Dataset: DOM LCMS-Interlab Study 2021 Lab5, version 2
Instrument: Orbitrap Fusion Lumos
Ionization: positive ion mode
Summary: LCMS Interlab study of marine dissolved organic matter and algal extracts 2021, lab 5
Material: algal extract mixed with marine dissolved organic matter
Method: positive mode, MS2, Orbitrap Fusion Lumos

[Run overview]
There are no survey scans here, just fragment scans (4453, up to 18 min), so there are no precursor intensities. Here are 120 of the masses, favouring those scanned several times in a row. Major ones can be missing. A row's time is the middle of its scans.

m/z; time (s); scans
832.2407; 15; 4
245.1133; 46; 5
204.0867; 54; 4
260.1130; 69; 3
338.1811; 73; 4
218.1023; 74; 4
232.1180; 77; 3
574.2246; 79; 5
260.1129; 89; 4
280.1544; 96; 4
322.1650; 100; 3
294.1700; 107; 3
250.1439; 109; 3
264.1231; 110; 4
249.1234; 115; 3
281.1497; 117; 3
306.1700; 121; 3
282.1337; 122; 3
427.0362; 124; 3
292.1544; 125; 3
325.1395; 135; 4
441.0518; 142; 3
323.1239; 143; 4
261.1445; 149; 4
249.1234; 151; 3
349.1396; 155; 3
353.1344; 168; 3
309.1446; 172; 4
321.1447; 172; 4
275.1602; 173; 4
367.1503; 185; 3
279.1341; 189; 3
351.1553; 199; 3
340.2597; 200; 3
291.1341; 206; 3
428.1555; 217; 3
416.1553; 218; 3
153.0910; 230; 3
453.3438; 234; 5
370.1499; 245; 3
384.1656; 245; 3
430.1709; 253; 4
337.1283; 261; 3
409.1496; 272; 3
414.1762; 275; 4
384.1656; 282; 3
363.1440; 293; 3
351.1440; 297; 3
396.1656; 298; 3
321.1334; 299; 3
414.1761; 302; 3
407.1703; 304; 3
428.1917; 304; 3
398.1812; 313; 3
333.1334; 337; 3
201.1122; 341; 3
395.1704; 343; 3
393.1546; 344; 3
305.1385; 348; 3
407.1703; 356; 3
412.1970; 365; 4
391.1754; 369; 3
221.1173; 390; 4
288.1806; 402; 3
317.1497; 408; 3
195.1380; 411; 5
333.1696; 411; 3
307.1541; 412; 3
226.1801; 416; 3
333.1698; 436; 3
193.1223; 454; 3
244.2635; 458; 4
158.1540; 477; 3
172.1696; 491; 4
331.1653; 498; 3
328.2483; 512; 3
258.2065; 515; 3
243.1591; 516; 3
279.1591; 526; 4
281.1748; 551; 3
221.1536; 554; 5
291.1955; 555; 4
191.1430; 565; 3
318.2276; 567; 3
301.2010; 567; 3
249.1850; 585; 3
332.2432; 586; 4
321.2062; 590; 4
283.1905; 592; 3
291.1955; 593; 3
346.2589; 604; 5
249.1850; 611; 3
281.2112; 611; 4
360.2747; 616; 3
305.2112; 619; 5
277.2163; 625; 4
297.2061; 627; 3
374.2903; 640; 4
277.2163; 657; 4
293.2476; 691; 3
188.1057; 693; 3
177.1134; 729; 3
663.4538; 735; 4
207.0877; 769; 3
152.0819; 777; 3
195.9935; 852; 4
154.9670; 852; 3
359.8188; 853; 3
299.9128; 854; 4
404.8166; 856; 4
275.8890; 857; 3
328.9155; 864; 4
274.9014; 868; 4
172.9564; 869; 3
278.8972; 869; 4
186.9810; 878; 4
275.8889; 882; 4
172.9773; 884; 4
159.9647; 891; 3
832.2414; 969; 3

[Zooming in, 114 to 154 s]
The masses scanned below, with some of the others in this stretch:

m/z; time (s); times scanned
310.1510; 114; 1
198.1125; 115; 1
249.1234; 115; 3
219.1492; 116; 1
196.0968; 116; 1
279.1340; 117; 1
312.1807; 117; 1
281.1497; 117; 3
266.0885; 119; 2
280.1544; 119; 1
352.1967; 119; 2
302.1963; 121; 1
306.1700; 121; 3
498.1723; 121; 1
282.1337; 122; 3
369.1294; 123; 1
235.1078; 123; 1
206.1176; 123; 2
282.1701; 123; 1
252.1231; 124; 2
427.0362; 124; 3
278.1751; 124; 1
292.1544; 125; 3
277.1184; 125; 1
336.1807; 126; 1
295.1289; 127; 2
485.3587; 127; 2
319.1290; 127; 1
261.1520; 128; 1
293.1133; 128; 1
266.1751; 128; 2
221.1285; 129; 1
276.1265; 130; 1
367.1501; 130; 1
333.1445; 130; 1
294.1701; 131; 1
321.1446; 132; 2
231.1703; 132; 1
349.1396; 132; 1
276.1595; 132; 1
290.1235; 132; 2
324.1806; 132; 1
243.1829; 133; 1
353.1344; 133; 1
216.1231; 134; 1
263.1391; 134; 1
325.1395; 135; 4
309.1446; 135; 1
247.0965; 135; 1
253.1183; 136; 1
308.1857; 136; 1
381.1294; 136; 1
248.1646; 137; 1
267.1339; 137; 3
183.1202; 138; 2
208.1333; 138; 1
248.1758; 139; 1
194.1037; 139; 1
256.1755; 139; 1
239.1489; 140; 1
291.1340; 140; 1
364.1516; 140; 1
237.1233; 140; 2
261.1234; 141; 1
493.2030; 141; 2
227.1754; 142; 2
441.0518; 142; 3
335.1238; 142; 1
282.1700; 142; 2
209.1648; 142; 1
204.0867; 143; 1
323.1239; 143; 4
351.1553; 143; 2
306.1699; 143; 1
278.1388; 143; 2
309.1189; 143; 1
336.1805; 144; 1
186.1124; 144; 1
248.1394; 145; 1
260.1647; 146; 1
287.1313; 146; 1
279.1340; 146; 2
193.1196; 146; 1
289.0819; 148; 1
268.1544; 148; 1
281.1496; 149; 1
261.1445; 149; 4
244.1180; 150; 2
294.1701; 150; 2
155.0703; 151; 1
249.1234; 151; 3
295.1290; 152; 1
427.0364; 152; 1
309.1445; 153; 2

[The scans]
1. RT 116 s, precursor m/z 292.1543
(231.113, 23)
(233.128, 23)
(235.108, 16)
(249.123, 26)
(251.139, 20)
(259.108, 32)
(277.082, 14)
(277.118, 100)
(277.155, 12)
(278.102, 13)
The ion is C16H22NO4+. A better scan would help confirm this. Much of the strong signal is not assigned to this ion.

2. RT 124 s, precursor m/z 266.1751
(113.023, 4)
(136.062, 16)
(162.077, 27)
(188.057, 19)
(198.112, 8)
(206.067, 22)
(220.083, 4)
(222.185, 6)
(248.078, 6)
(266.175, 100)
The ion is C15H24NO3+. A better scan would help confirm this.

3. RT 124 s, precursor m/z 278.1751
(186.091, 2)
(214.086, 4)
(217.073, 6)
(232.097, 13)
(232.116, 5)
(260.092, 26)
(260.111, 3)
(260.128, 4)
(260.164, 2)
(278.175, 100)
Ion formula probably C16H24NO3+.

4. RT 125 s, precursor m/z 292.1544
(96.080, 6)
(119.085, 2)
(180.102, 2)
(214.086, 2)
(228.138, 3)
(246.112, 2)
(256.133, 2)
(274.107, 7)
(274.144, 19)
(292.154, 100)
Likely formula C16H21NO4 ([M+H]+, ion C16H22NO4+).
Peak formulas, by exact mass: 96.080 C6H10N+ loss of C10H12O4; 119.085 C9H11+ loss of C7H11NO4; 180.102 C10H14NO2+ loss of C6H8O2; 214.086 C13H12NO2+; 228.138 C15H18NO+ loss of CH2O2 + H2O; 246.112 C14H16NO3+ loss of C2H6O; 256.133 C16H18NO2+ loss of 2 H2O; 274.144 C16H20NO3+ loss of H2O; 292.154 precursor

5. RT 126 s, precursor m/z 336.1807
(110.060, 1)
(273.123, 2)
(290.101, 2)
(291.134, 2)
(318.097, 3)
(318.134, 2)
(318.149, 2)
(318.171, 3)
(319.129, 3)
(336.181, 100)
Ion formula probably C18H26NO5+.
Peak formulas, by exact mass: 110.060 C6H8NO+; 336.181 precursor

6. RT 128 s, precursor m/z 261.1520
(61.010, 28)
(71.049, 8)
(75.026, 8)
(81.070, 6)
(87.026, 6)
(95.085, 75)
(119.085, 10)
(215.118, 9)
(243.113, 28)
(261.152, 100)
By mass alone: 95.085 C7H11+, 81.070 C6H9+, 71.049 C4H7O+. No confident formula. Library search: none.

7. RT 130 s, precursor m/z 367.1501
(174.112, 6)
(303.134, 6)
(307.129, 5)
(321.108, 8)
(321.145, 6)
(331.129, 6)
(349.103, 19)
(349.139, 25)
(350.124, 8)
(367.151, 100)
The ion is C17H23N2O7+. A better scan would help confirm this.
Peak formulas, by exact mass: 174.112 C8H16NO3+ loss of C9H7NO4; 303.134 C16H19N2O4+ loss of CH2O2 + H2O; 307.129 C15H19N2O5+ loss of C2H4O2; 321.108 C15H17N2O6+ loss of C2H6O; 331.129 C17H19N2O5+ loss of 2 H2O; 349.139 C17H21N2O6+ loss of H2O; 367.151 precursor

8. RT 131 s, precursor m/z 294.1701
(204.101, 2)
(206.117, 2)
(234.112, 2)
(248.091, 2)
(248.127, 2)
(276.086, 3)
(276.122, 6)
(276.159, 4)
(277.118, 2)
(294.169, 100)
Ion formula probably C16H24NO4+.
Peak formulas, by exact mass: 204.101 C12H14NO2+ loss of C4H10O2; 206.117 C12H16NO2+ loss of C4H8O2; 234.112 C13H16NO3+ loss of C3H8O; 248.127 C14H18NO3+ loss of C2H6O; 276.159 C16H22NO3+ loss of H2O; 294.169 precursor

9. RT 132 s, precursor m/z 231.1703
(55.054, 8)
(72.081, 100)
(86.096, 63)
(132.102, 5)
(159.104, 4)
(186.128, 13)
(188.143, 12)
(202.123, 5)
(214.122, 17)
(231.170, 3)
[M+H]+ of C11H22N2O3; a weak lead is ValylIsoleucine, CCC(C)C(NC(=O)C(N)C(C)C)C(=O)O or something close to it. Class: Carboxylic acids and derivatives.
Peak formulas, by exact mass: 55.054 C4H7+ loss of C7H16N2O3; 72.081 C4H10N+ loss of C7H13NO3; 86.096 C5H12N+ loss of C6H11NO3; 132.102 C6H14NO2+ loss of C5H9NO; 231.170 precursor

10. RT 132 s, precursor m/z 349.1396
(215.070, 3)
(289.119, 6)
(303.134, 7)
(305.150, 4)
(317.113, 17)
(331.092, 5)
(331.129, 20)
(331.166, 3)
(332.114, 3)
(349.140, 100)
The ion is C17H21N2O6+. A better scan would help confirm this.
Peak formulas, by exact mass: 215.070 C13H11O3+ loss of C4H10N2O3; 289.119 C15H17N2O4+ loss of C2H4O2; 303.134 C16H19N2O4+ loss of CH2O2; 305.150 C16H21N2O4+ loss of CO2; 317.113 C16H17N2O5+ loss of CH4O; 331.129 C17H19N2O5+ loss of H2O; 349.140 precursor

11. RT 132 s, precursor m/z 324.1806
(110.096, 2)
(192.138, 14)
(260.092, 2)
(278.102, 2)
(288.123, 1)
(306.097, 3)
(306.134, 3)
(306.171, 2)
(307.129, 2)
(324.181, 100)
Likely formula C17H25NO5 ([M+H]+, ion C17H26NO5+). A better scan would help confirm this.
Peak formulas, by exact mass: 110.096 C7H12N+; 192.138 C12H18NO+ loss of C5H8O4; 324.181 precursor

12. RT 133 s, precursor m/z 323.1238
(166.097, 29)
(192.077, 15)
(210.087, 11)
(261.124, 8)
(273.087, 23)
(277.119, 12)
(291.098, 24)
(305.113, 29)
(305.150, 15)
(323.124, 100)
The ion is C15H19N2O6+.
Peak formulas, by exact mass: 261.124 C14H17N2O3+ loss of CH2O3; 273.087 C14H13N2O4+; 277.119 C14H17N2O4+ loss of CH2O2; 291.098 C14H15N2O5+ loss of CH4O; 305.113 C15H17N2O5+ loss of H2O; 323.124 precursor

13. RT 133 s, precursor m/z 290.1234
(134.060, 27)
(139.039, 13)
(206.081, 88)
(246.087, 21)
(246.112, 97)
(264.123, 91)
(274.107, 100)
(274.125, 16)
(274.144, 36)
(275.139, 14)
The ion is C12H20NO7+. A better scan would help confirm this.

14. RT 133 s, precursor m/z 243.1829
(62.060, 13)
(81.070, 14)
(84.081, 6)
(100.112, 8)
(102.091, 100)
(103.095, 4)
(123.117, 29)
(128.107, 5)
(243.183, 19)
By mass alone: 123.117 C9H15+, 102.091 C5H12NO+, 100.112 C6H14N+, 84.081 C5H10N+, 81.070 C6H9+, 62.060 C2H8NO+. No confident formula. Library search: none.

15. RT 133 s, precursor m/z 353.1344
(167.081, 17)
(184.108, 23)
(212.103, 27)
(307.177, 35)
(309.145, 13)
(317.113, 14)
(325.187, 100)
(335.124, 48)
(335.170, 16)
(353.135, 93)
Ion formula probably C16H21N2O7+. A better scan would help confirm this.

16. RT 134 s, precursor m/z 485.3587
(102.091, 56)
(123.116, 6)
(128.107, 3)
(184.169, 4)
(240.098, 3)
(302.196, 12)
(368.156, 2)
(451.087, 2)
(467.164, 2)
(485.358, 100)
[M+H]+ of C26H48N2O6; a weak lead is CC1(C)CC(OC(=O)CCC(=O)OC2CC(C)(C)N(CCO)C(C)(C)C2)CC(C)(C)N1CCO or something close to it.
Ranked candidates for C26H48N2O6 [M+H]+: CC1(C)CC(OC(=O)CCC(=O)OC2CC(C)(C)N(CCO)C(C)(C)C2)CC(C)(C)N1CCO, p=27%; CCON1C(C)(C)CC(OC(=O)CCC(=O)OC2CC(C)(C)N(OCC)C(C)(C)C2)CC1(C)C, p=4%; not listed, p=69%
Peak formulas, by exact mass: 102.091 C5H12NO+; 123.116 C9H15+; 128.107 C7H14NO+; 184.169 C11H22NO+; 302.196 C15H28NO5+ loss of C11H21NO; 485.358 precursor

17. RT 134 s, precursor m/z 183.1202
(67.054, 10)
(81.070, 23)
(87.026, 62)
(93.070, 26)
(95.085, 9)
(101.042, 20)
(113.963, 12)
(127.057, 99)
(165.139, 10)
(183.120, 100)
Ion formula probably C11H19S+.
Peak formulas, by exact mass: 67.054 C5H7+ loss of C6H12S; 81.070 C6H9+ loss of C5H10S; 87.026 C4H7S+ loss of C7H12; 93.070 C7H9+ loss of C4H10S; 95.085 C7H11+ loss of C4H8S; 101.042 C5H9S+ loss of C6H10; 127.057 C7H11S+ loss of C4H8; 183.120 precursor

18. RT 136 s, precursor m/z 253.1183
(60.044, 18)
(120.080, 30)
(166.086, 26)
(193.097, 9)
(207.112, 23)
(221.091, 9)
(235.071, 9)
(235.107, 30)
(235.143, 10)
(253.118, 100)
[M+H]+ of C12H16N2O4; a weak lead is Ser-phe, NC(CO)C(=O)NC(Cc1ccccc1)C(=O)O or something close to it.
Ranked candidates for C12H16N2O4 [M+H]+: Ser-phe, NC(CO)C(=O)NC(Cc1ccccc1)C(=O)O, p=27%; not listed, p=73%
Peak formulas, by exact mass: 60.044 C2H6NO+ loss of C10H11NO3; 120.080 C8H10N+ loss of C4H7NO4; 166.086 C9H12NO2+ loss of C3H5NO2; 193.097 C10H13N2O2+ loss of C2H4O2; 207.112 C11H15N2O2+ loss of CH2O2; 221.091 C11H13N2O3+ loss of CH4O; 235.107 C12H15N2O3+ loss of H2O; 253.118 precursor

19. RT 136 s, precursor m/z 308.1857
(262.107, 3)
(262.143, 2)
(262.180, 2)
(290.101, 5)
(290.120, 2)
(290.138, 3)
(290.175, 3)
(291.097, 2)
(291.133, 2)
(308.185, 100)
Ion formula probably C17H26NO4+. A better scan would help confirm this.

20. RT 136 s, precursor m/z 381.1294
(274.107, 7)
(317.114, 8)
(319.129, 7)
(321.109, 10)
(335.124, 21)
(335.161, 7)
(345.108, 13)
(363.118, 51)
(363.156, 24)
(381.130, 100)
Reads as metal adduct ion.

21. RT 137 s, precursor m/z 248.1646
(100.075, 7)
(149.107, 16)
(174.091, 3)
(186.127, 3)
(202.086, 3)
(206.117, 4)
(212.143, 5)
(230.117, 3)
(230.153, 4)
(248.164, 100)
The ion is C15H22NO2+.
Peak formulas, by exact mass: 100.075 C5H10NO+ loss of C10H12O; 174.091 C11H12NO+ loss of C4H10O; 186.127 C13H16N+ loss of C2H6O2; 206.117 C12H16NO2+ loss of C3H6; 212.143 C15H18N+ loss of 2 H2O; 230.153 C15H20NO+ loss of H2O; 248.164 precursor

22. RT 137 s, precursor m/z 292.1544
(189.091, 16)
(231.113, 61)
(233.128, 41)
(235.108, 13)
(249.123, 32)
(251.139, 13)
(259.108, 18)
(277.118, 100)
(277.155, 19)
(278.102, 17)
The ion is C16H22NO4+. A better scan would help confirm this. Much of the strong signal is not assigned to this ion.

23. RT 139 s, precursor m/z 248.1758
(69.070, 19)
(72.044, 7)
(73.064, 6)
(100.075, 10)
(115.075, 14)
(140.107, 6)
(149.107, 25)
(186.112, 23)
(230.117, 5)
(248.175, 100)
Ion formula probably C14H22N3O+. Another ion of the same compound would help confirm this.
Peak formulas, by exact mass: 69.070 C5H9+ loss of C9H13N3O; 72.044 C3H6NO+ loss of C11H16N2; 73.064 C4H9O+ loss of C10H13N3; 100.075 C5H10NO+ loss of C9H12N2; 140.107 C8H14NO+ loss of C6H8N2; 149.107 C9H13N2+ loss of C5H9NO; 248.175 precursor

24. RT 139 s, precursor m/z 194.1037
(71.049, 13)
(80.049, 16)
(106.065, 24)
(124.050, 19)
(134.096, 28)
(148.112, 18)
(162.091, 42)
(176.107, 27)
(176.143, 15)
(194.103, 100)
Ion formula probably C8H12N5O+.

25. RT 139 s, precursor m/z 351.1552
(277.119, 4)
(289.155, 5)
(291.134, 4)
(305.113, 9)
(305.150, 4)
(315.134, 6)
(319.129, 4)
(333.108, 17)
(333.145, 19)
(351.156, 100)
Likely formula C17H22N2O6 ([M+H]+, ion C17H23N2O6+).
Peak formulas, by exact mass: 289.155 C16H21N2O3+ loss of CH2O3; 291.134 C15H19N2O4+ loss of C2H4O2; 305.113 C15H17N2O5+ loss of C2H6O; 305.150 C16H21N2O4+ loss of CH2O2; 315.134 C17H19N2O4+ loss of 2 H2O; 319.129 C16H19N2O5+ loss of CH4O; 333.145 C17H21N2O5+ loss of H2O; 351.156 precursor

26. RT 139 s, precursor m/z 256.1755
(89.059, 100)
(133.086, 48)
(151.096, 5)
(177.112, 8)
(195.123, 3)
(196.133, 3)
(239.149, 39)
[M+NH4]+ of C10H22O6: pentaethylene glycol, OCCOCCOCCOCCOCCO. Class: Organooxygen compounds.
Ranked candidates for C10H22O6 [M+NH4]+: pentaethylene glycol, OCCOCCOCCOCCOCCO, p=91%; not listed, p=9%
Peak formulas, by exact mass: 89.059 C4H9O2+; 133.086 C6H13O3+; 151.096 C6H15O4+ loss of C4H11NO2; 177.112 C8H17O4+; 239.149 C10H23O6+ loss of NH3

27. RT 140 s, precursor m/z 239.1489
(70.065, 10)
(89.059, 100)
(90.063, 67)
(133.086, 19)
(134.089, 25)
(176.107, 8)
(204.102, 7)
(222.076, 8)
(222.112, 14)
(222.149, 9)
Appears at about the same time as scan 26, and the two masses fit one molecule, C10H22O6, as [M+NH4]+ there and [M+H]+ here. So this ion is probably C10H23O6+.
Ranked candidates for C10H22O6 [M+H]+: pentaethylene glycol, OCCOCCOCCOCCOCCO, p=31%; not listed, p=69%
Peak formulas, by exact mass: 89.059 C4H9O2+ loss of C6H14O4; 133.086 C6H13O3+ loss of C4H10O3

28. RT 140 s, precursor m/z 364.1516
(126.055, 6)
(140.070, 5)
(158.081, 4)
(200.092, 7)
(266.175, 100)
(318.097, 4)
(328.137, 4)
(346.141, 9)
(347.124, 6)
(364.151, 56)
Ion formula probably C17H22N3O6+. Another ion of the same compound would help confirm this.

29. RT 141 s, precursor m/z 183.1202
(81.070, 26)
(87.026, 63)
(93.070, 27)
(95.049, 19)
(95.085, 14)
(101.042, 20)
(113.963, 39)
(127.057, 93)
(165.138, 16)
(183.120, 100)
Ion formula probably C11H19S+.
Peak formulas, by exact mass: 81.070 C6H9+ loss of C5H10S; 87.026 C4H7S+ loss of C7H12; 93.070 C7H9+ loss of C4H10S; 95.085 C7H11+ loss of C4H8S; 101.042 C5H9S+ loss of C6H10; 127.057 C7H11S+ loss of C4H8; 183.120 precursor

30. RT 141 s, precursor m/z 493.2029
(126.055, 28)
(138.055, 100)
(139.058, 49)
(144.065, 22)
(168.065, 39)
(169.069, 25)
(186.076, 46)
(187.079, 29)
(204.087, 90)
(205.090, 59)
Likely formula C20H32N2O12 ([M+H]+, ion C20H33N2O12+). Class: Organooxygen compounds.
Peak formulas, by exact mass: 126.055 C6H8NO2+; 138.055 C7H8NO2+; 144.065 C6H10NO3+; 168.065 C8H10NO3+; 186.076 C8H12NO4+; 204.087 C8H14NO5+

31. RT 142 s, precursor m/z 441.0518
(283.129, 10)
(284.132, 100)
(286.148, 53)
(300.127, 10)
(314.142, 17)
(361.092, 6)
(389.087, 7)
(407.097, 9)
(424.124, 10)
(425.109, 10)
Likely calcium adduct ion: CaC17H21O9S+.

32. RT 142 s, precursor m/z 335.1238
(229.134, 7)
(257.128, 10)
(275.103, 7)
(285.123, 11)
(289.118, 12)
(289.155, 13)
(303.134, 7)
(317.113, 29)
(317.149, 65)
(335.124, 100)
Ion formula probably C16H19N2O6+. Possibly formed in the source.

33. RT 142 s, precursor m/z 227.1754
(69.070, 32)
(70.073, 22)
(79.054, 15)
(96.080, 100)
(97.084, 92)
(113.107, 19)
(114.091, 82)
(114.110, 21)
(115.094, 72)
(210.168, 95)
Ion formula probably C12H23N2O2+. Much of the strong signal is not assigned to this ion.

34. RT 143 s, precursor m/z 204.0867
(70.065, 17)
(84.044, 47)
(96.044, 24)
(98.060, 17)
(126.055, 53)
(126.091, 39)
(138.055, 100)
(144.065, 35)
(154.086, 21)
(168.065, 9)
Likely N-acetylglucosamine, CC(=O)NC1C(O)OC(CO)C(O)C1O or a close isomer (C8H15NO6, [M+H-H2O]+). Class: Organooxygen compounds.
Ranked candidates: N-acetylglucosamine, CC(=O)NC1C(O)OC(CO)C(O)C1O as [M+H-H2O]+, p=27%; N-Acetyl-D-Mannosamine, CC(=O)NC(C=O)C(O)C(O)C(O)CO as [M+H-H2O]+, p=12%; CC(=O)NC1C2OCC(O2)C(O)C1O as [M+H]+, p=10%; CC(=O)NC1C(O)C(O)OC(CO)C1O as [M+H-H2O]+, p=4%; not listed, p=47%
Peak formulas, by exact mass: 70.065 C4H8N+ loss of C4H6O5; 84.044 C4H6NO+ loss of C4H8O4; 96.044 C5H6NO+ loss of C3H8O4; 98.060 C5H8NO+ loss of C3H6O4; 126.055 C6H8NO2+ loss of C2H6O3; 126.091 C7H12NO+ loss of CH2O4; 138.055 C7H8NO2+; 144.065 C6H10NO3+ loss of C2H4O2; 168.065 C8H10NO3+ loss of 2 H2O

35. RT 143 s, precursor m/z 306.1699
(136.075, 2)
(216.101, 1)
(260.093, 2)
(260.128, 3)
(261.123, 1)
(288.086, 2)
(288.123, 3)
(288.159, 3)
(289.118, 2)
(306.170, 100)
Likely formula C17H23NO4 ([M+H]+, ion C17H24NO4+).
Peak formulas, by exact mass: 136.075 C8H10NO+ loss of C9H14O3; 216.101 C13H14NO2+ loss of C4H10O2; 260.128 C15H18NO3+ loss of C2H6O; 288.159 C17H22NO3+ loss of H2O; 306.170 precursor

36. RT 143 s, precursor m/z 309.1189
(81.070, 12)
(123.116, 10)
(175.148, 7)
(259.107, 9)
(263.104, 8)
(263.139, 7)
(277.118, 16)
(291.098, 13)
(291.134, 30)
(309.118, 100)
By mass alone: 123.116 C9H15+, 81.070 C6H9+. No confident formula. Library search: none.

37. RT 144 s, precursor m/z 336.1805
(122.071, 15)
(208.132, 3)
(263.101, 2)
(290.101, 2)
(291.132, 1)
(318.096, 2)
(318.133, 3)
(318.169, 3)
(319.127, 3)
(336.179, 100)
Ion formula probably C18H26NO5+. A better scan would help confirm this.

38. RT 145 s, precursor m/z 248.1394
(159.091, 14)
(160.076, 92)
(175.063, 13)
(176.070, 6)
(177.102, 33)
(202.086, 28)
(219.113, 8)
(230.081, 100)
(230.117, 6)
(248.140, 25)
The ion is C13H18N3O2+. Class: Indoles and derivatives.
Peak formulas, by exact mass: 159.091 C10H11N2+ loss of C3H7NO2; 160.076 C10H10NO+ loss of C3H8N2O; 175.063 C10H9NO2+•; 176.070 C10H10NO2+ loss of C3H8N2; 177.102 C10H13N2O+ loss of C3H5NO; 202.086 C12H12NO2+ loss of CH6N2; 219.113 C12H15N2O2+ loss of CH3N; 248.140 precursor

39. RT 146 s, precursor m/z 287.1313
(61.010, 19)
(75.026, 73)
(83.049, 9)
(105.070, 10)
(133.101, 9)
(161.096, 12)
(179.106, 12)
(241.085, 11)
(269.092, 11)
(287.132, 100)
Candidate ion formulas, none certain: C14H23O4S+, score 0.61. Assuming C14H23O4S+: fragment formulas: 179.106 C11H15O2+, 161.096 C11H13O+, 133.101 C10H13+, 105.070 C8H9+, 83.049 C5H7O+, 75.026 C3H7S+, 61.010 C2H5S+. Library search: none.

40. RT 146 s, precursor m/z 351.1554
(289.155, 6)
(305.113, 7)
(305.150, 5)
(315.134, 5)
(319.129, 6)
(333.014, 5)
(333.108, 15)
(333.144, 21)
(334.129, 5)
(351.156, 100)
Likely formula C17H22N2O6 ([M+H]+, ion C17H23N2O6+).
Peak formulas, by exact mass: 289.155 C16H21N2O3+ loss of CH2O3; 305.113 C15H17N2O5+ loss of C2H6O; 305.150 C16H21N2O4+ loss of CH2O2; 315.134 C17H19N2O4+ loss of 2 H2O; 319.129 C16H19N2O5+ loss of CH4O; 333.144 C17H21N2O5+ loss of H2O; 351.156 precursor

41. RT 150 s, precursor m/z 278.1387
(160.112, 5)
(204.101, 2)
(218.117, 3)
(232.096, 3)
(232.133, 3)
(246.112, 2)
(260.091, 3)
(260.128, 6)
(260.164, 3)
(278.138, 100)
Likely formula C15H19NO4 ([M+H]+, ion C15H20NO4+).
Peak formulas, by exact mass: 160.112 C11H14N+ loss of C4H6O4; 204.101 C12H14NO2+ loss of C3H6O2; 218.117 C13H16NO2+ loss of C2H4O2; 232.096 C13H14NO3+ loss of C2H6O; 232.133 C14H18NO2+ loss of CH2O2; 246.112 C14H16NO3+ loss of CH4O; 260.128 C15H18NO3+ loss of H2O; 278.138 precursor

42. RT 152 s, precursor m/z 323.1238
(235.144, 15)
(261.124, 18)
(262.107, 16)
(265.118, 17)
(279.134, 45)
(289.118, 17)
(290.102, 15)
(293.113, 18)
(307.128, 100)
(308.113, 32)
Likely formula C15H18N2O6 ([M+H]+, ion C15H19N2O6+). A better scan would help confirm this.
Peak formulas, by exact mass: 235.144 C13H19N2O2+ loss of C2O4; 261.124 C14H17N2O3+ loss of CH2O3; 262.107 C14H16NO4+ loss of CH3NO2; 265.118 C13H17N2O4+ loss of C2H2O2; 279.134 C14H19N2O4+ loss of CO2; 293.113 C14H17N2O5+ loss of CH2O

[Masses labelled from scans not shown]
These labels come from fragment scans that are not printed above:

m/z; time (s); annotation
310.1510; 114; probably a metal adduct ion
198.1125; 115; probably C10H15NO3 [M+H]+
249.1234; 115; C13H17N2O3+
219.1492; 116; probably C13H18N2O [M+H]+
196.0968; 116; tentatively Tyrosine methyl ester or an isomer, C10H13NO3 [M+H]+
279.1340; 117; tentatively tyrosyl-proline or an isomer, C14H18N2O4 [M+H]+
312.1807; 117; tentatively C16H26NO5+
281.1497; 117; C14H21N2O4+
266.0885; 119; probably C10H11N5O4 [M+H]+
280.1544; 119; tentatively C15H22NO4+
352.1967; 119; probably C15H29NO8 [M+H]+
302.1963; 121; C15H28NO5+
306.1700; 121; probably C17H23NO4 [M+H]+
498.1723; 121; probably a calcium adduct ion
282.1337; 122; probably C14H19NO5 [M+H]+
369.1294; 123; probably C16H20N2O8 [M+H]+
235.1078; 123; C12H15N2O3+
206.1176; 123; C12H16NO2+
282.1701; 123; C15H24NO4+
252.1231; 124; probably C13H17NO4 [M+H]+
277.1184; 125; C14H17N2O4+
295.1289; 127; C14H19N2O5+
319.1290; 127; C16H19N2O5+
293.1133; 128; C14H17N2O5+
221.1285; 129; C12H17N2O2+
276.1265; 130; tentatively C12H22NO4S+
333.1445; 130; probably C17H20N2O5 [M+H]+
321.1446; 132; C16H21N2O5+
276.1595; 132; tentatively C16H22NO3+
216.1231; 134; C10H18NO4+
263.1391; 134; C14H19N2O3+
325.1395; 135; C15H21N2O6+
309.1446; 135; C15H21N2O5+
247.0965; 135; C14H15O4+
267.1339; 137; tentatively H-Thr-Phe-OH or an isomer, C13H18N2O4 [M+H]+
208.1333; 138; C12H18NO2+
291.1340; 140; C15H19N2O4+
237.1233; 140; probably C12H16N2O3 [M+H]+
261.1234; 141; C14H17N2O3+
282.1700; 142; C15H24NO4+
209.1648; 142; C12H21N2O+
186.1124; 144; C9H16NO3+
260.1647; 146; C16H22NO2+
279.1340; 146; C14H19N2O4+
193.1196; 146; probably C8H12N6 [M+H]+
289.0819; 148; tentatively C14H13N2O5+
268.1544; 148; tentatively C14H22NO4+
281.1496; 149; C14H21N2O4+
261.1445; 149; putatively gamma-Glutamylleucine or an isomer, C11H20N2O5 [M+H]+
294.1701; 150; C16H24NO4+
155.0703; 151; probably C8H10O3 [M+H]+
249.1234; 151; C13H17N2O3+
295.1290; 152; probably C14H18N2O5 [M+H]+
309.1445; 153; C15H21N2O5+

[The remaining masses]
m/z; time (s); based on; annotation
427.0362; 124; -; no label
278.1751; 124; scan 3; tentatively C16H24NO3+
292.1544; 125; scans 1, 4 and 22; probably C16H21NO4 [M+H]+
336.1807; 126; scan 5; tentatively C18H26NO5+
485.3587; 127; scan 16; tentatively CC1(C)CC(OC(=O)CCC(=O)OC2CC(C)(C)N(CCO)C(C)(C)C2)CC(C)(C)N1CCO or an isomer, C26H48N2O6 [M+H]+, usually a lab contaminant
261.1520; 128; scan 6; no label
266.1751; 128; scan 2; probably C15H24NO3+
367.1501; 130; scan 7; probably C17H23N2O7+
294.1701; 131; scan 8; tentatively C16H24NO4+
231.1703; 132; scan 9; tentatively ValylIsoleucine or an isomer, C11H22N2O3 [M+H]+
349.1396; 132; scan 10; probably C17H21N2O6+
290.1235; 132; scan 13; probably C12H20NO7+
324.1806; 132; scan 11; probably C17H25NO5 [M+H]+
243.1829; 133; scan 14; no label
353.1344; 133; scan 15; tentatively C16H21N2O7+
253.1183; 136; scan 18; tentatively Ser-phe or an isomer, C12H16N2O4 [M+H]+
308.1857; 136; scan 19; tentatively C17H26NO4+
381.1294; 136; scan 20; probably a metal adduct ion
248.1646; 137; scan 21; C15H22NO2+
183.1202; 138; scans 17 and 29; tentatively C11H19S+
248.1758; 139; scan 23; tentatively C14H22N3O+
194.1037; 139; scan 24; tentatively C8H12N5O+
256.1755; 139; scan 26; pentaethylene glycol, C10H22O6 [M+NH4]+, usually a lab contaminant
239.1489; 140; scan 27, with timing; probably [M+H]+ of the molecule that gives 256.1755 (pentaethylene glycol), usually a lab contaminant
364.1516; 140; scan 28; tentatively C17H22N3O6+
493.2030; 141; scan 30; probably C20H32N2O12 [M+H]+
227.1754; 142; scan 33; tentatively C12H23N2O2+ (the spectrum may be mixed)
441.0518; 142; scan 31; probably a calcium adduct ion
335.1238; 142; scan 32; tentatively C16H19N2O6+
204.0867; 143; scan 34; likely N-acetylglucosamine or an isomer, C8H15NO6 [M+H-H2O]+
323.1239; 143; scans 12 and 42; probably C15H18N2O6 [M+H]+
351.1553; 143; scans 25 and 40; probably C17H22N2O6 [M+H]+
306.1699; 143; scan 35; probably C17H23NO4 [M+H]+
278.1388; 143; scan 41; probably C15H19NO4 [M+H]+
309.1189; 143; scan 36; no label
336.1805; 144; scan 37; tentatively C18H26NO5+
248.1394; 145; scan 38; C13H18N3O2+
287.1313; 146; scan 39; no label
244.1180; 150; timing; probably [M+H-NH3]+ of the molecule that gives 261.1445 (putatively gamma-Glutamylleucine or an isomer)
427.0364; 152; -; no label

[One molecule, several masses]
- At 139 s, 2 masses probably come from one molecule, pentaethylene glycol (C10H22O6), usually a lab contaminant: 256.1755 [M+NH4]+ and 239.1489 [M+H]+.
- At 149 s, 2 masses probably come from one molecule, putatively gamma-Glutamylleucine or an isomer (C11H20N2O5): 261.1445 [M+H]+ and 244.1180 [M+H-NH3]+.